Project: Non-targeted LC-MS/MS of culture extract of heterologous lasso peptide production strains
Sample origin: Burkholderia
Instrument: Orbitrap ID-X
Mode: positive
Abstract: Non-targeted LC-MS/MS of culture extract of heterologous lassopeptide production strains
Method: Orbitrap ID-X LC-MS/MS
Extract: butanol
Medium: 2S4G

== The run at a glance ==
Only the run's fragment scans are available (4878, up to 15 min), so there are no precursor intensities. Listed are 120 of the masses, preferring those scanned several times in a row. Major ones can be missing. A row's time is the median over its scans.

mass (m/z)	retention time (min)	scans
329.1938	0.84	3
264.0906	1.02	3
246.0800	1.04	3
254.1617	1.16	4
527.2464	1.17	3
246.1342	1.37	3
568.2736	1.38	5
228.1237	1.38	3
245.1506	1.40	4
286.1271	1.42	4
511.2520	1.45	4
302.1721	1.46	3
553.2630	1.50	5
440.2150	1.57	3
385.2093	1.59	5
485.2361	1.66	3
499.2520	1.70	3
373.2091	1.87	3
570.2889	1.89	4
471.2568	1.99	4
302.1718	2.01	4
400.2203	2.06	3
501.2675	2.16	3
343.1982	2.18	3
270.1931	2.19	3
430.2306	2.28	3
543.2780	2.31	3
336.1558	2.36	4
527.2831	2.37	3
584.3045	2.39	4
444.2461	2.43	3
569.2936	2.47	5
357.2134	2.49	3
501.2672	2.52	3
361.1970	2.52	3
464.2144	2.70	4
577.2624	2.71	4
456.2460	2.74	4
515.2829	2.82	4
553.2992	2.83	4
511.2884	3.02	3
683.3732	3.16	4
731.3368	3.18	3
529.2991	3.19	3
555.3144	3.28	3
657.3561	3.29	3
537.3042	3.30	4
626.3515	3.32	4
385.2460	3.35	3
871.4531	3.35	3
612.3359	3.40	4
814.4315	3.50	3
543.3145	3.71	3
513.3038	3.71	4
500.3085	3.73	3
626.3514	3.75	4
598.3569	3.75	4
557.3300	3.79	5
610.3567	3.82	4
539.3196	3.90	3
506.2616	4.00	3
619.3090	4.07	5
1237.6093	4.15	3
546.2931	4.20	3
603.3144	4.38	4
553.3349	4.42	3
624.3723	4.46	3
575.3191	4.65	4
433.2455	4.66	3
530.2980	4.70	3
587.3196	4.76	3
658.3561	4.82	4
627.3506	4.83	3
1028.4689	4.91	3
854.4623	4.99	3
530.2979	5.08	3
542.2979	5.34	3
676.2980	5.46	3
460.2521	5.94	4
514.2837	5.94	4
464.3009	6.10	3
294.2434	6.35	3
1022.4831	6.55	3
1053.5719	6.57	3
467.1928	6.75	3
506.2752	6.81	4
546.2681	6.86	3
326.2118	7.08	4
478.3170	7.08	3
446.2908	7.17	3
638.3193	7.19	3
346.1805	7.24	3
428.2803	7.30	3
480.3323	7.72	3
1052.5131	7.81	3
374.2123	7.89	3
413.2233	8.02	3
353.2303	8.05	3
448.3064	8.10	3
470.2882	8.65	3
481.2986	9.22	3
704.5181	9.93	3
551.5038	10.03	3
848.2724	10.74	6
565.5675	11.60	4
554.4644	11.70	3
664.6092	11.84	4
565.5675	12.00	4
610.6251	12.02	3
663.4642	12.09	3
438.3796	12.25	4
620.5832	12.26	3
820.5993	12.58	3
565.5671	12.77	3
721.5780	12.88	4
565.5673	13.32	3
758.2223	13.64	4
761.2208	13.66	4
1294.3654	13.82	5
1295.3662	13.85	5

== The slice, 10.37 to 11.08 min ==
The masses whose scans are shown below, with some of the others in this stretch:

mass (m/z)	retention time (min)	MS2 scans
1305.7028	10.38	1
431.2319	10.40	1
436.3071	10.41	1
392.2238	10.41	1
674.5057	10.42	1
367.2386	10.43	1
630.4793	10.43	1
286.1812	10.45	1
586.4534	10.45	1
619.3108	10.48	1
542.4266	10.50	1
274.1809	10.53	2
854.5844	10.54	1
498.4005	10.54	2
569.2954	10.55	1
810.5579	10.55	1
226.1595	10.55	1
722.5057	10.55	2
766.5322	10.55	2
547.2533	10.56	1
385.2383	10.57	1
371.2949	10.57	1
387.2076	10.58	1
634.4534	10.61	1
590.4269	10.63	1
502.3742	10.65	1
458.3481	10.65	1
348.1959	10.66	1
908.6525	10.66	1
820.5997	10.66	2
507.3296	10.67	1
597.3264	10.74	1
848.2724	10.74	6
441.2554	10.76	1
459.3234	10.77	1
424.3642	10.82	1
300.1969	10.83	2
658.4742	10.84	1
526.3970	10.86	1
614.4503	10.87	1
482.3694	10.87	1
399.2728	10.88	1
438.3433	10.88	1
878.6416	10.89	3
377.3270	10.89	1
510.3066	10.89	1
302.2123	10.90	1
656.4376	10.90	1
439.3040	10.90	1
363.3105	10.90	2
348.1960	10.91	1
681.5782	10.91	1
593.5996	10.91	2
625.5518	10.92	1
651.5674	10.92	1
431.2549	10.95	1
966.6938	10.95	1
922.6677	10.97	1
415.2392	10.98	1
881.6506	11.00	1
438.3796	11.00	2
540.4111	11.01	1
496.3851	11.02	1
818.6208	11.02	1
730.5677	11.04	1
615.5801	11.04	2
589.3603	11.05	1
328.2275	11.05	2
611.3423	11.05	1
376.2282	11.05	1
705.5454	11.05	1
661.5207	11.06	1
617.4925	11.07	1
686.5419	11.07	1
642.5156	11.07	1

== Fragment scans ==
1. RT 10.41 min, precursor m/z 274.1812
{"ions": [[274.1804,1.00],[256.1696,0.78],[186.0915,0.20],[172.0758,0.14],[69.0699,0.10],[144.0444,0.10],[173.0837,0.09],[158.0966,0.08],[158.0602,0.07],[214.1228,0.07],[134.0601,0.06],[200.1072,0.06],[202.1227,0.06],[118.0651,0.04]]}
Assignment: Ion C17H24NO2+, likely [M+H]+ of C17H23NO2; structure open. (p = 0.82).
Peak formulas, by exact mass: 69.0699 = C5H9+; 118.0651 = C8H8N+; 134.0601 = C8H8NO+; 144.0444 = C9H6NO+; 158.0602 = C10H8NO+; 158.0966 = C11H12N+; 172.0758 = C11H10NO+; 173.0837 = C11H11NO+•; 186.0915 = C12H12NO+ (loss of C5H12O); 200.1072 = C13H14NO+ (loss of C4H10O); 202.1227 = C13H16NO+ (loss of C4H8O); 214.1228 = C14H16NO+ (loss of C3H8O); 256.1696 = C17H22NO+ (loss of H2O); 274.1804 = C17H24NO2+ (precursor)

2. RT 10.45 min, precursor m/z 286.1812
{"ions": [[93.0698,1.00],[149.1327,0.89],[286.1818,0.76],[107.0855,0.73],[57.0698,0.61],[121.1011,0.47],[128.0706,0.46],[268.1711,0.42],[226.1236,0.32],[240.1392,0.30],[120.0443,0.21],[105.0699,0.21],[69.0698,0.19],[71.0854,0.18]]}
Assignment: Ion C18H24NO2+, likely [M+H]+ of C18H23NO2; structure open. (p = 0.74).
Peak formulas, by exact mass: 57.0698 = C4H9+; 69.0698 = C5H9+; 71.0854 = C5H11+; 93.0698 = C7H9+; 105.0699 = C8H9+; 107.0855 = C8H11+; 120.0443 = C7H6NO+; 121.1011 = C9H13+; 128.0706 = C6H10NO2+; 149.1327 = C11H17+; 226.1236 = C15H16NO+ (loss of C3H8O); 240.1392 = C16H18NO+ (loss of C2H6O); 286.1818 = C18H24NO2+ (precursor)

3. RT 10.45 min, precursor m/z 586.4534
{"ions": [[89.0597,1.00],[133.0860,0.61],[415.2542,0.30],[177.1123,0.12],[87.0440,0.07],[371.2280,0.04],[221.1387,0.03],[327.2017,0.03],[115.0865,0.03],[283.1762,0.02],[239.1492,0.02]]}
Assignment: Ion C29H64NO10+, likely [M+NH4]+ of C29H60O10; structure open. (p = 0.97). Likely class: Organooxygen compounds.
Chance of each structure for C29H60O10 [M+NH4]+: 0.17 CCCCCCCCCCCOCCOCCOCCOCCOCCOCCOCCOCCOCCO; 0.05 CCCCCCCCCC(C)OCCOCCOCCOCCOCCOCCOCCOCCOCCO (in silico); 0.78 not listed
Peak formulas, by exact mass: 87.0440 = C4H7O2+; 89.0597 = C4H9O2+; 133.0860 = C6H13O3+; 177.1123 = C8H17O4+; 415.2542 = C18H39O10+

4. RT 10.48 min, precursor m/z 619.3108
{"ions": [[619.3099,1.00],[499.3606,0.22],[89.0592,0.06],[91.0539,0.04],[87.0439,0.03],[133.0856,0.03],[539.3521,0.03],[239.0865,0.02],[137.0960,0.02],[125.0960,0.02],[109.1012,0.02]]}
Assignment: Precursor loses SO3 to 539.3521. Small ions: 137.0960 C9H13O+, 125.0960 C8H13O+, 109.1012 C8H13+, 91.0539 C7H7+, 89.0592 C4H9O2+, 87.0439 C4H7O2+. Often a marker: 91.0539 (benzyl or tropylium), 89.0592 (polyethylene glycol unit); isomers are possible.

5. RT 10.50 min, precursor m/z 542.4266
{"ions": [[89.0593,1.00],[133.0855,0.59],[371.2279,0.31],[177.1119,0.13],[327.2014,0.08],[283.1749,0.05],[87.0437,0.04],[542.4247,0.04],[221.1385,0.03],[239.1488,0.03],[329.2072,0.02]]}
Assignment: Ion C27H60NO9+, likely [M+NH4]+ of C27H56O9; structure open. (p = 0.99). Likely class: Organooxygen compounds.
Chance of each structure for C27H56O9 [M+NH4]+: 0.18 CCCCCCCCCCCOCCOCCOCCOCCOCCOCCOCCOCCO; 0.10 CCCCCCCCCC(C)OCCOCCOCCOCCOCCOCCOCCOCCO (in silico); 0.04 CCCCCCCCC(CC)OCCOCCOCCOCCOCCOCCOCCOCCO (in silico); 0.68 not listed
Peak formulas, by exact mass: 87.0437 = C4H7O2+; 89.0593 = C4H9O2+; 133.0855 = C6H13O3+; 177.1119 = C8H17O4+; 283.1749 = C12H27O7+; 327.2014 = C14H31O8+; 371.2279 = C16H35O9+; 542.4247 = C27H60NO9+ (precursor)

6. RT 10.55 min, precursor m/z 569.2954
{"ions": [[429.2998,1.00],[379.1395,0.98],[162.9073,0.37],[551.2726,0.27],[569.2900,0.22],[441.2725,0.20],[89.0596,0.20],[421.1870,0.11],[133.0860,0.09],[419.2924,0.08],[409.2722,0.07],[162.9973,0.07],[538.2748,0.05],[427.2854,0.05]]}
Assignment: Small ions: 133.0860 C6H13O3+, 89.0596 C4H9O2+. Often a marker: 89.0596 (polyethylene glycol unit); isomers are possible.

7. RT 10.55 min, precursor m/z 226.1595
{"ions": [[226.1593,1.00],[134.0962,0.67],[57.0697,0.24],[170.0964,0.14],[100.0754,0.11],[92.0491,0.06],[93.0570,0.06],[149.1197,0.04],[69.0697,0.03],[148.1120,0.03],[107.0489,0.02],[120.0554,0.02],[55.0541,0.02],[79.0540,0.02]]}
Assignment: Ion formula C16H20N+; adduct and structure open. (p = 1.00). Likely class: Benzene and substituted derivatives.
Peak formulas, by exact mass: 57.0697 = C4H9+; 69.0697 = C5H9+; 92.0491 = C6H6N+; 134.0962 = C9H12N+ (loss of C7H8); 170.0964 = C12H12N+ (loss of C4H8); 226.1593 = C16H20N+ (precursor)

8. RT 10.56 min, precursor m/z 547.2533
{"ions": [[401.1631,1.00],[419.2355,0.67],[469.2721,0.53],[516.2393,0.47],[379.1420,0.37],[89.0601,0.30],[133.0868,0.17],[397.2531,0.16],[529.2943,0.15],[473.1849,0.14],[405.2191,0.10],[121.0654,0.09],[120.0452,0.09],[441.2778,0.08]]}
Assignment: Small ions: 121.0654 C8H9O+, 89.0601 C4H9O2+. Often a marker: 89.0601 (polyethylene glycol unit); isomers are possible.

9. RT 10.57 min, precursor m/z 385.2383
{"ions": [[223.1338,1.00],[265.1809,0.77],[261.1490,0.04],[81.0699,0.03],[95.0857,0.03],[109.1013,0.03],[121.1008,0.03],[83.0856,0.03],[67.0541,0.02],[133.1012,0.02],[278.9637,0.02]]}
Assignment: Level 4: C24H33O4+.
Peak formulas, by exact mass: 223.1338 = C13H19O3+; 265.1809 = C16H25O3+

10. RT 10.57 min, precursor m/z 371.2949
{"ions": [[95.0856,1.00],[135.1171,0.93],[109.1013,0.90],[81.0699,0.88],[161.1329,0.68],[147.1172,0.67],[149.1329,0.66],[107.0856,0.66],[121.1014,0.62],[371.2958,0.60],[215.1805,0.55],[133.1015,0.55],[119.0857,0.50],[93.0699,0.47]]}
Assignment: Ion formula C25H39O2+; adduct and structure open. (p = 1.00). Likely class: Steroids and steroid derivatives.
Peak formulas, by exact mass: 81.0699 = C6H9+; 93.0699 = C7H9+; 95.0856 = C7H11+; 107.0856 = C8H11+; 109.1013 = C8H13+; 119.0857 = C9H11+; 121.1014 = C9H13+; 133.1015 = C10H13+; 135.1171 = C10H15+; 147.1172 = C11H15+; 149.1329 = C11H17+; 161.1329 = C12H17+; 215.1805 = C16H23+; 371.2958 = C25H39O2+ (precursor)

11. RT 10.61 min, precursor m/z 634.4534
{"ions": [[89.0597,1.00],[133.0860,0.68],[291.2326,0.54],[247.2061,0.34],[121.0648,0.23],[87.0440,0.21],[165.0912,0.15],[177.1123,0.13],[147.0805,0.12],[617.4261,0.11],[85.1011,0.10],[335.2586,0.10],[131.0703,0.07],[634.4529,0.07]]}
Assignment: [M+NH4]+ of Nonoxynol-9 (C33H60O10); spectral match. CCCCCCCCCc1ccc(OCCOCCOCCOCCOCCOCCOCCOCCOCCO)cc1. Class: Benzenoids / Phenol ethers.
Peak formulas, by exact mass: 85.1011 = C6H13+ (piece *CCCCCC); 87.0440 = C4H7O2+; 89.0597 = C4H9O2+ (piece *CCOCCO); 121.0648 = C8H9O+; 131.0703 = C6H11O3+; 133.0860 = C6H13O3+ (piece *CCOCCOCCO); 147.0805 = C10H11O+; 165.0912 = C10H13O2+; 177.1123 = C8H17O4+ (piece *CCOCCOCCOCCO); 247.2061 = C17H27O+ (piece *CCOc1ccc(CCCCCCCCC)cc1); 291.2326 = C19H31O2+ (piece *CCOCCOc1ccc(CCCCCCCCC)cc1); 335.2586 = C21H35O3+ (piece *CCOCCOCCOc1ccc(CCCCCCCCC)cc1); 617.4261 = C33H61O10+ (loss of NH3); 634.4529 = C33H64NO10+ (precursor)

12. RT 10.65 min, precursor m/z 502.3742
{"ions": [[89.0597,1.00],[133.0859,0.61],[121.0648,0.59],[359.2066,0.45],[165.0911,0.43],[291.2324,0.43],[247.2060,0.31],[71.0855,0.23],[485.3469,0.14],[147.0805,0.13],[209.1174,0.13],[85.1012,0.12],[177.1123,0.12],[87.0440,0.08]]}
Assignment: Ion formula C27H52NO7+; adduct and structure open. (p = 1.00). Likely class: Benzene and substituted derivatives.
Peak formulas, by exact mass: 71.0855 = C5H11+; 85.1012 = C6H13+; 87.0440 = C4H7O2+; 121.0648 = C8H9O+; 147.0805 = C10H11O+; 165.0911 = C10H13O2+; 209.1174 = C12H17O3+; 247.2060 = C17H27O+; 359.2066 = C18H31O7+; 485.3469 = C27H49O7+ (loss of NH3)

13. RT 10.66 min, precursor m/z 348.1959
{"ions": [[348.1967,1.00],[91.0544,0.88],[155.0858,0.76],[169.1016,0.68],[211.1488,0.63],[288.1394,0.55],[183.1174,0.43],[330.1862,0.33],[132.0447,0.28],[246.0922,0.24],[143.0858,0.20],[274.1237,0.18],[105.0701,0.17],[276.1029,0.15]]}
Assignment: Ion formula C23H26NO2+; adduct and structure open. (p = 0.98).
Peak formulas, by exact mass: 91.0544 = C7H7+; 105.0701 = C8H9+; 132.0447 = C8H6NO+; 143.0858 = C11H11+; 155.0858 = C12H11+; 169.1016 = C13H13+; 183.1174 = C14H15+; 211.1488 = C16H19+; 246.0922 = C17H12NO+; 274.1237 = C19H16NO+ (loss of C4H10O); 276.1029 = C18H14NO2+ (loss of C5H12); 288.1394 = C20H18NO+ (loss of C3H8O); 330.1862 = C23H24NO+ (loss of H2O); 348.1967 = C23H26NO2+ (precursor)

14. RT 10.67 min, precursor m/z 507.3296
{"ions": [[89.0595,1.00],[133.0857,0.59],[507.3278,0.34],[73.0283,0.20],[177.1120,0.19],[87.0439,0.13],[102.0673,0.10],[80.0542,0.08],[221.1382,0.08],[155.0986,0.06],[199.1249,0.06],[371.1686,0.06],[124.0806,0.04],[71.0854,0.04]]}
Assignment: [M+Na]+ of C27H48O7; a weak lead is CCCCCCCCCc1ccc(OCCOCCOCCOCCOCCOCCO)cc1 or something close to it. (p = 0.50). Likely class: Benzene and substituted derivatives. Another ion of the same compound would help confirm this.
Peak formulas, by exact mass: 73.0283 = C3H5O2+; 87.0439 = C4H7O2+; 507.3278 = C27H48NaO7+ (precursor)

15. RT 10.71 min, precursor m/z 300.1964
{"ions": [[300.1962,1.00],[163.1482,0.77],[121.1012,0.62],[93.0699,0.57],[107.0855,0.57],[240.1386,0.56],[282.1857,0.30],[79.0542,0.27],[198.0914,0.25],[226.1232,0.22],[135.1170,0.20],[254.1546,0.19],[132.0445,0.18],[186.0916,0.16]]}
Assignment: Ion C19H26NO2+, likely [M+H]+ of C19H25NO2; structure open. (p = 0.87).
Peak formulas, by exact mass: 79.0542 = C6H7+; 93.0699 = C7H9+; 107.0855 = C8H11+; 121.1012 = C9H13+; 132.0445 = C8H6NO+; 135.1170 = C10H15+; 163.1482 = C12H19+; 186.0916 = C12H12NO+; 198.0914 = C13H12NO+; 226.1232 = C15H16NO+ (loss of C4H10O); 240.1386 = C16H18NO+ (loss of C3H8O); 254.1546 = C17H20NO+ (loss of C2H6O); 282.1857 = C19H24NO+ (loss of H2O); 300.1962 = C19H26NO2+ (precursor)

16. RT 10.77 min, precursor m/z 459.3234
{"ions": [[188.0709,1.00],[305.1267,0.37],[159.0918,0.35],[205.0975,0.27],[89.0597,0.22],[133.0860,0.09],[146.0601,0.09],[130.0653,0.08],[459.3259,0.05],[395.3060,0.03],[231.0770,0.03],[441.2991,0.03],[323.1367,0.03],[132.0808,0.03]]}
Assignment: Ion C27H43N2O4+, likely [M+H]+ of C27H42N2O4; structure open. (p = 0.98). Likely class: Carboxylic acids and derivatives.
Peak formulas, by exact mass: 130.0653 = C9H8N+; 146.0601 = C9H8NO+; 159.0918 = C10H11N2+; 188.0709 = C11H10NO2+; 205.0975 = C11H13N2O2+; 459.3259 = C27H43N2O4+ (precursor)

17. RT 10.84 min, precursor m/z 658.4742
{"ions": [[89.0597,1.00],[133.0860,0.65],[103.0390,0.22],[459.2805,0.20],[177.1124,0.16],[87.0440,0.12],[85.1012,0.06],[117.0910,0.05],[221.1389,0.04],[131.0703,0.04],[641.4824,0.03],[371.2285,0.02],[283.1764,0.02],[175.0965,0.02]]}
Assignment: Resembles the [M+NH4]+ spectrum of Polidocanol (CCCCCCCCCCCCOCCOCCOCCOCCOCCOCCOCCOCCOCCO, m/z 600.4681); the precursor differs by +C2H2O2. (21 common, 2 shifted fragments) So [M+NH4]+ of C32H64O12. Treat the relationship as a lead only.
Peak formulas, by exact mass: 85.1012 = C6H13+; 87.0440 = C4H7O2+; 89.0597 = C4H9O2+; 103.0390 = C4H7O3+; 117.0910 = C6H13O2+; 131.0703 = C6H11O3+; 133.0860 = C6H13O3+; 175.0965 = C8H15O4+; 177.1124 = C8H17O4+; 221.1389 = C10H21O5+; 283.1764 = C12H27O7+; 371.2285 = C16H35O9+

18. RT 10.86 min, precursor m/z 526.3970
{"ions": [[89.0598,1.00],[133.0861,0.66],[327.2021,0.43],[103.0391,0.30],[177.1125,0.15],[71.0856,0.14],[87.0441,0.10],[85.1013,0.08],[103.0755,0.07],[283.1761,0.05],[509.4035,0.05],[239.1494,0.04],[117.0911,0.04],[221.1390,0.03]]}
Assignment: Ion C26H56NO9+, likely [M+NH4]+ of C26H52O9; structure open. (p = 0.97).
Peak formulas, by exact mass: 71.0856 = C5H11+; 85.1013 = C6H13+; 87.0441 = C4H7O2+; 89.0598 = C4H9O2+; 103.0391 = C4H7O3+; 103.0755 = C5H11O2+; 133.0861 = C6H13O3+; 177.1125 = C8H17O4+; 239.1494 = C10H23O6+; 283.1761 = C12H27O7+; 327.2021 = C14H31O8+

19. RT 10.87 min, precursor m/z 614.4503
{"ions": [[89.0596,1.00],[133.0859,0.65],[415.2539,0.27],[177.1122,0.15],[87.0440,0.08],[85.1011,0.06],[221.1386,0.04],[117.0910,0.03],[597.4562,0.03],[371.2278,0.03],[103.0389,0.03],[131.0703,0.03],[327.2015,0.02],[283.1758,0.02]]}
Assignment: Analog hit: Polidocanol | CCCCCCCCCCCCOCCOCCOCCOCCOCCOCCOCCOCCOCCO | [M+NH4]+ | delta +13.9793 | +O -H2. 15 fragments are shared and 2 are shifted. Likely C30H60O11, observed as [M+NH4]+. Treat the relationship as a lead only.
Peak formulas, by exact mass: 85.1011 = C6H13+; 87.0440 = C4H7O2+; 89.0596 = C4H9O2+; 103.0389 = C4H7O3+; 117.0910 = C6H13O2+; 131.0703 = C6H11O3+; 133.0859 = C6H13O3+; 177.1122 = C8H17O4+; 221.1386 = C10H21O5+; 283.1758 = C12H27O7+; 327.2015 = C14H31O8+; 371.2278 = C16H35O9+; 415.2539 = C18H39O10+

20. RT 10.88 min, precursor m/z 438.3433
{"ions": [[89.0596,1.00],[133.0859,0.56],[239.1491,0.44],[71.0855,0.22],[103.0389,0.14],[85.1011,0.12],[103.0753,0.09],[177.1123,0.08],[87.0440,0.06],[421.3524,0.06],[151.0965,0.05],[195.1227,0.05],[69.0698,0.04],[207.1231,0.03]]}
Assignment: Ion C22H48NO7+, likely [M+NH4]+ of C22H44O7; structure open. (p = 0.91).
Peak formulas, by exact mass: 71.0855 = C5H11+; 85.1011 = C6H13+; 87.0440 = C4H7O2+; 89.0596 = C4H9O2+; 103.0389 = C4H7O3+; 103.0753 = C5H11O2+; 133.0859 = C6H13O3+; 151.0965 = C6H15O4+; 177.1123 = C8H17O4+; 195.1227 = C8H19O5+; 239.1491 = C10H23O6+

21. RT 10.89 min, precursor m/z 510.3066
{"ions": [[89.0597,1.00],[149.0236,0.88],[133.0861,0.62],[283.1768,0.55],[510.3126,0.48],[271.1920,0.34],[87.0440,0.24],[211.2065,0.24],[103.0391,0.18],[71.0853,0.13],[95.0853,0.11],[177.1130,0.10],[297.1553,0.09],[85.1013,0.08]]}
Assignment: Candidate ion formulas, none certain: C27H44NO8+, score 0.83. If C27H44NO8+: fragments: 297.1553 C12H25O8+, 211.2065 C14H27O+, 149.0236 C8H5O3+, 103.0391 C4H7O3+, 95.0853 C7H11+, 87.0440 C4H7O2+, 85.1013 C6H13+, 71.0853 C5H11+.

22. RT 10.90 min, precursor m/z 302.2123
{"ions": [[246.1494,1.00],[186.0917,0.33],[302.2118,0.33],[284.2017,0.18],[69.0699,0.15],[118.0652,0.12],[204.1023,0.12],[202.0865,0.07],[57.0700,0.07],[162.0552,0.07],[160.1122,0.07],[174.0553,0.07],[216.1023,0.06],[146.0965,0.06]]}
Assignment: Ion C19H28NO2+, likely [M+H]+ of C19H27NO2; structure open. (p = 0.89).
Peak formulas, by exact mass: 57.0700 = C4H9+; 69.0699 = C5H9+; 118.0652 = C8H8N+; 146.0965 = C10H12N+; 160.1122 = C11H14N+; 162.0552 = C9H8NO2+; 174.0553 = C10H8NO2+; 186.0917 = C12H12NO+; 202.0865 = C12H12NO2+; 204.1023 = C12H14NO2+ (loss of C7H14); 216.1023 = C13H14NO2+ (loss of C6H14); 246.1494 = C15H20NO2+ (loss of C4H8); 284.2017 = C19H26NO+ (loss of H2O); 302.2118 = C19H28NO2+ (precursor)

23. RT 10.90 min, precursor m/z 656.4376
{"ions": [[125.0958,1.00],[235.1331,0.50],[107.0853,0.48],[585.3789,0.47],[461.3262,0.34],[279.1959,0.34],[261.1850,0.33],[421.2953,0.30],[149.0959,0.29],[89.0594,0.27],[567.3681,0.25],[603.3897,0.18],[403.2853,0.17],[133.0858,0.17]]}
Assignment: Ion C35H62NO10+, likely [M+NH4]+ of C35H58O10; structure open. (p = 0.99).
Peak formulas, by exact mass: 107.0853 = C8H11+; 125.0958 = C8H13O+; 149.0959 = C10H13O+; 235.1331 = C14H19O3+; 261.1850 = C17H25O2+; 279.1959 = C17H27O3+; 403.2853 = C25H39O4+; 421.2953 = C25H41O5+; 461.3262 = C28H45O5+; 567.3681 = C35H51O6+; 585.3789 = C35H53O7+; 603.3897 = C35H55O8+ (loss of 2 H2O + NH3)

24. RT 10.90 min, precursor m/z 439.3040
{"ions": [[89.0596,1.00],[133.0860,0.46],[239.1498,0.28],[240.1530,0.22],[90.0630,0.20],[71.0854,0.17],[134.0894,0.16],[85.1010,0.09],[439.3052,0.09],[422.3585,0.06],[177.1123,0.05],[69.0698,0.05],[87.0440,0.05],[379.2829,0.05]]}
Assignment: Best ion formula, uncertain: C23H44NaO6+. (p = 0.69).
Peak formulas, by exact mass: 69.0698 = C5H9+; 71.0854 = C5H11+; 85.1010 = C6H13+; 87.0440 = C4H7O2+; 239.1498 = C10H23O6+; 379.2829 = C21H40NaO4+ (loss of C2H4O2); 439.3052 = C23H44NaO6+ (precursor)

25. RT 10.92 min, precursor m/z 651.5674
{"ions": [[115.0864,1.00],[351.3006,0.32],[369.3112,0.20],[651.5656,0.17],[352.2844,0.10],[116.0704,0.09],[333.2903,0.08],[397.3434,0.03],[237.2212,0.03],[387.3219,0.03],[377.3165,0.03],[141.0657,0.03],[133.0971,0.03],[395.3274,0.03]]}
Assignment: Ion C39H75N2O5+, likely [M+H]+ of C39H74N2O5; structure open. (p = 0.99). Likely class: Carboxylic acids and derivatives.
Chance of each structure for C39H74N2O5 [M+H]+: 0.09 CCCCCCCCC=CCCCCCCCC(=O)OC(CCCCCCCCCCCCC)CC(=O)NC(CCCN)C(=O)O (in silico); 0.07 CCCCCCCCC=CCCCCCCCC(=O)OC(CCCCCCCC)CCCCCCC(=O)NC(CCCN)C(=O)O; 0.84 not listed
Peak formulas, by exact mass: 115.0864 = C5H11N2O+; 116.0704 = C5H10NO2+; 333.2903 = C21H37N2O+; 351.3006 = C21H39N2O2+; 352.2844 = C21H38NO3+; 369.3112 = C21H41N2O3+; 651.5656 = C39H75N2O5+ (precursor)

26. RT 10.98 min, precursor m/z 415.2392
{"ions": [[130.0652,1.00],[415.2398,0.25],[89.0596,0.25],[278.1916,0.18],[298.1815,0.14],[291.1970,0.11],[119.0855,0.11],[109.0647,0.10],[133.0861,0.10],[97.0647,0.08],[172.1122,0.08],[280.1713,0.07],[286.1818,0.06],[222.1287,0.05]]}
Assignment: Best ion formula, uncertain: C27H31N2O2+. (p = 0.78).
Peak formulas, by exact mass: 97.0647 = C6H9O+; 109.0647 = C7H9O+; 119.0855 = C9H11+; 130.0652 = C9H8N+; 172.1122 = C12H14N+; 222.1287 = C16H16N+; 278.1916 = C20H24N+; 298.1815 = C19H24NO2+; 415.2398 = C27H31N2O2+ (precursor)

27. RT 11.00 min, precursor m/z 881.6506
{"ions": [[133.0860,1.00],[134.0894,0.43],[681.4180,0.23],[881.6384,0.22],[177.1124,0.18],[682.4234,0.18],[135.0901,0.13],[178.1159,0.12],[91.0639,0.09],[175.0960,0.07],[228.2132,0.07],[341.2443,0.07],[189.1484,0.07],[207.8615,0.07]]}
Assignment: Best ion formula, uncertain: C42H93N2O16+. Another ion of the same compound would help confirm this. (p = 0.67).
Peak formulas, by exact mass: 133.0860 = C6H13O3+; 175.0960 = C8H15O4+; 177.1124 = C8H17O4+; 189.1484 = C10H21O3+; 341.2443 = C18H33N2O4+

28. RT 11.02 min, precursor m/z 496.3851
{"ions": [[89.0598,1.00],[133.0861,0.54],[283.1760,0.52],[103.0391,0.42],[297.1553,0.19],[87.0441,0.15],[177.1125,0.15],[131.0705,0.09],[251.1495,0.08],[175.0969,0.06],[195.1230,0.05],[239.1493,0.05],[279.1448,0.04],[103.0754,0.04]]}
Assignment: Ion C25H54NO8+, likely [M+NH4]+ of C25H50O8; structure open. (p = 0.95). Likely class: Carboxylic acids and derivatives.
Chance of each structure for C25H50O8 [M+NH4]+: 0.07 CCCCCCCCCCCCCOCCOCCOCCOCCOCCOCC(=O)O; 0.03 CCCCCCCCCCCCCOC(=O)COCCOCCOCCOCCOCCO (in silico); 0.90 not listed
Peak formulas, by exact mass: 87.0441 = C4H7O2+; 89.0598 = C4H9O2+; 103.0391 = C4H7O3+; 131.0705 = C6H11O3+; 133.0861 = C6H13O3+; 175.0969 = C8H15O4+; 177.1125 = C8H17O4+; 195.1230 = C8H19O5+; 239.1493 = C10H23O6+; 251.1495 = C11H23O6+; 283.1760 = C12H27O7+; 297.1553 = C12H25O8+

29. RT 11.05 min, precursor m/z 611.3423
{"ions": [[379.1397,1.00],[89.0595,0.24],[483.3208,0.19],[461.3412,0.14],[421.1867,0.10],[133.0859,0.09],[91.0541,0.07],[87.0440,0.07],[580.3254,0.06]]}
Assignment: Small ions: 133.0859 C6H13O3+, 91.0541 C7H7+, 89.0595 C4H9O2+, 87.0440 C4H7O2+. Often a marker: 89.0595 (polyethylene glycol unit); isomers are possible.

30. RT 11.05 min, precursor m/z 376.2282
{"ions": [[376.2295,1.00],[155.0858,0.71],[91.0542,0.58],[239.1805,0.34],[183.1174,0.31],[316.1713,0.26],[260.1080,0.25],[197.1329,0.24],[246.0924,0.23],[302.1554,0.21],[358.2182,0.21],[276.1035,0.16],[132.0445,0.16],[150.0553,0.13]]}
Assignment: Probably not a sample metabolite as such: calcium adduct ion, CaC18H39NO2Cl+. (p = 0.66)

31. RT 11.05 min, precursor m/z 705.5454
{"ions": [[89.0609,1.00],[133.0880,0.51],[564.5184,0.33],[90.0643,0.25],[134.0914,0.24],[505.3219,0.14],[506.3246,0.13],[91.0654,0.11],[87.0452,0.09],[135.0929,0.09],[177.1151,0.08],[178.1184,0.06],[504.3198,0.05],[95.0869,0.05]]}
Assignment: Best ion formula, uncertain: C34H77N2O12+. Another ion of the same compound would help confirm this.

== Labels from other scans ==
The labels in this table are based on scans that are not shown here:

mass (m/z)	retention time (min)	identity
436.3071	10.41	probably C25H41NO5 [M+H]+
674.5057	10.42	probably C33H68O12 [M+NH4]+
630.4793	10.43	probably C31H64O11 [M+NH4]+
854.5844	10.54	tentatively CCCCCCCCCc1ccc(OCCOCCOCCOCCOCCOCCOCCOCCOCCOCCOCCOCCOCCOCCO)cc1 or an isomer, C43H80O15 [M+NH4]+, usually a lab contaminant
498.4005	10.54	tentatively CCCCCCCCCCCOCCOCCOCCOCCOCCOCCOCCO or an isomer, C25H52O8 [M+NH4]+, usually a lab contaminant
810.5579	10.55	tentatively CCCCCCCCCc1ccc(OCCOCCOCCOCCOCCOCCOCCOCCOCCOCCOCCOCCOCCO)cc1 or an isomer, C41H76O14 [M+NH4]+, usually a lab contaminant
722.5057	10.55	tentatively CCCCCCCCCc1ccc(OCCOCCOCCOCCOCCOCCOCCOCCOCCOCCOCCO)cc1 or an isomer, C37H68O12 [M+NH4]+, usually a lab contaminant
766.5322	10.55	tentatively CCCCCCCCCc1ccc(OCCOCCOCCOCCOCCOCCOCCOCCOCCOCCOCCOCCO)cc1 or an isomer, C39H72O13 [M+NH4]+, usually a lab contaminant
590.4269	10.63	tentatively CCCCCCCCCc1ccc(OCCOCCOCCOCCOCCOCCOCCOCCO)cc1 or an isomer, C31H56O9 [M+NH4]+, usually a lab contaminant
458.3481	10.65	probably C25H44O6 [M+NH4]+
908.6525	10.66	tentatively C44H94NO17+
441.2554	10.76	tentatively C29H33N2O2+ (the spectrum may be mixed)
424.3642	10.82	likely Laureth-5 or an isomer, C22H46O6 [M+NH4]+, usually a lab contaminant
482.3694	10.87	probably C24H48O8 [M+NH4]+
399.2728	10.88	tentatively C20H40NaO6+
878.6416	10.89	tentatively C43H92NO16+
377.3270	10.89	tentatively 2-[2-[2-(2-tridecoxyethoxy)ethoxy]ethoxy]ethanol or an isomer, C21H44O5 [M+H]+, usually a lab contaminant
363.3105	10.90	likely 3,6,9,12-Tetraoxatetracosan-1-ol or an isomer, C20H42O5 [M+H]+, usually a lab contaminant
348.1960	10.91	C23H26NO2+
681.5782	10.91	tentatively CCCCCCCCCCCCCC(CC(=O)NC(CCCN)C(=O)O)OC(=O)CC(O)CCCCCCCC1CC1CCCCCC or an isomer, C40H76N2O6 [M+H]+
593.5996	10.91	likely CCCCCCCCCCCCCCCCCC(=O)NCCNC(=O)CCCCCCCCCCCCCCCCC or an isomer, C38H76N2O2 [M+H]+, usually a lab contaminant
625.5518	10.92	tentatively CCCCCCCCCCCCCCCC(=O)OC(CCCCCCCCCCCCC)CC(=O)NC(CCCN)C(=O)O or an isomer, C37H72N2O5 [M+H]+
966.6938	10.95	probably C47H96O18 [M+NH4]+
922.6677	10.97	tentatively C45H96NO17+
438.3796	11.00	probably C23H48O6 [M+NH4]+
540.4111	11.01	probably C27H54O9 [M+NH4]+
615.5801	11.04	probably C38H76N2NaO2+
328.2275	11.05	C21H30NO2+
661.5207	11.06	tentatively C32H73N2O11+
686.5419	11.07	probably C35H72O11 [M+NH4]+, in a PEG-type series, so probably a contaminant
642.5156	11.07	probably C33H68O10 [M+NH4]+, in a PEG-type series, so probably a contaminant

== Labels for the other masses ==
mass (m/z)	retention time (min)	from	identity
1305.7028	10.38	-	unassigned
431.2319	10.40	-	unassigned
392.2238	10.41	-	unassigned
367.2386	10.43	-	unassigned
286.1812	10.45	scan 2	probably C18H23NO2 [M+H]+
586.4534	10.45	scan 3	probably C29H60O10 [M+NH4]+
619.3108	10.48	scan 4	unassigned
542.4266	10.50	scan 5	probably C27H56O9 [M+NH4]+
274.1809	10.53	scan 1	probably C17H23NO2 [M+H]+
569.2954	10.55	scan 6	unassigned
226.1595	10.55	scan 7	C16H20N+
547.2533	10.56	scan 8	unassigned
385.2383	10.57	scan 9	C24H33O4+
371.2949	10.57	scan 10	C25H39O2+
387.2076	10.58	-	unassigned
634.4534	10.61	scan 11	putatively Nonoxynol-9, C33H60O10 [M+NH4]+, usually a lab contaminant
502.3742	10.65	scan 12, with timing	probably [M+NH4]+ of the molecule that gives 507.3296 (tentatively CCCCCCCCCc1ccc(OCCOCCOCCOCCOCCOCCO)cc1 or an isomer), usually a lab contaminant
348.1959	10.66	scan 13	C23H26NO2+
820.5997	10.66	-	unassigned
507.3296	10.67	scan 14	tentatively CCCCCCCCCc1ccc(OCCOCCOCCOCCOCCOCCO)cc1 or an isomer, C27H48O7 [M+Na]+, usually a lab contaminant
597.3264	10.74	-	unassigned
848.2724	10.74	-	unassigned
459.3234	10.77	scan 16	probably C27H42N2O4 [M+H]+
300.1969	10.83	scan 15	probably C19H25NO2 [M+H]+
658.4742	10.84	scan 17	probably C32H64O12 [M+NH4]+
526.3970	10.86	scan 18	probably C26H52O9 [M+NH4]+
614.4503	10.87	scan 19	probably C30H60O11 [M+NH4]+
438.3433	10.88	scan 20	probably C22H44O7 [M+NH4]+
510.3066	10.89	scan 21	unassigned
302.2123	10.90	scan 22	probably C19H27NO2 [M+H]+
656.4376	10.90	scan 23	probably C35H58O10 [M+NH4]+
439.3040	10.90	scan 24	tentatively C23H44NaO6+
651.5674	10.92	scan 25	probably C39H74N2O5 [M+H]+
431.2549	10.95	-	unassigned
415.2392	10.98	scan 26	tentatively C27H31N2O2+
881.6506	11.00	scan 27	tentatively C42H93N2O16+
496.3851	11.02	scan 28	probably C25H50O8 [M+NH4]+
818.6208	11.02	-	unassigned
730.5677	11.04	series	probably a PEG-type polymer or detergent, one of a series with steps of C2H4O
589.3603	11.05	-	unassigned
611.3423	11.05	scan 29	unassigned
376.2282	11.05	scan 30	probably a calcium adduct ion
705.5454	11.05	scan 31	tentatively C34H77N2O12+
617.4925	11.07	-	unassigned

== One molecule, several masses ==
- At 10.67 min, 2 masses probably come from one molecule, tentatively CCCCCCCCCc1ccc(OCCOCCOCCOCCOCCOCCO)cc1 or an isomer (C27H48O7), usually a lab contaminant: 507.3296 [M+Na]+ and 502.3742 [M+NH4]+.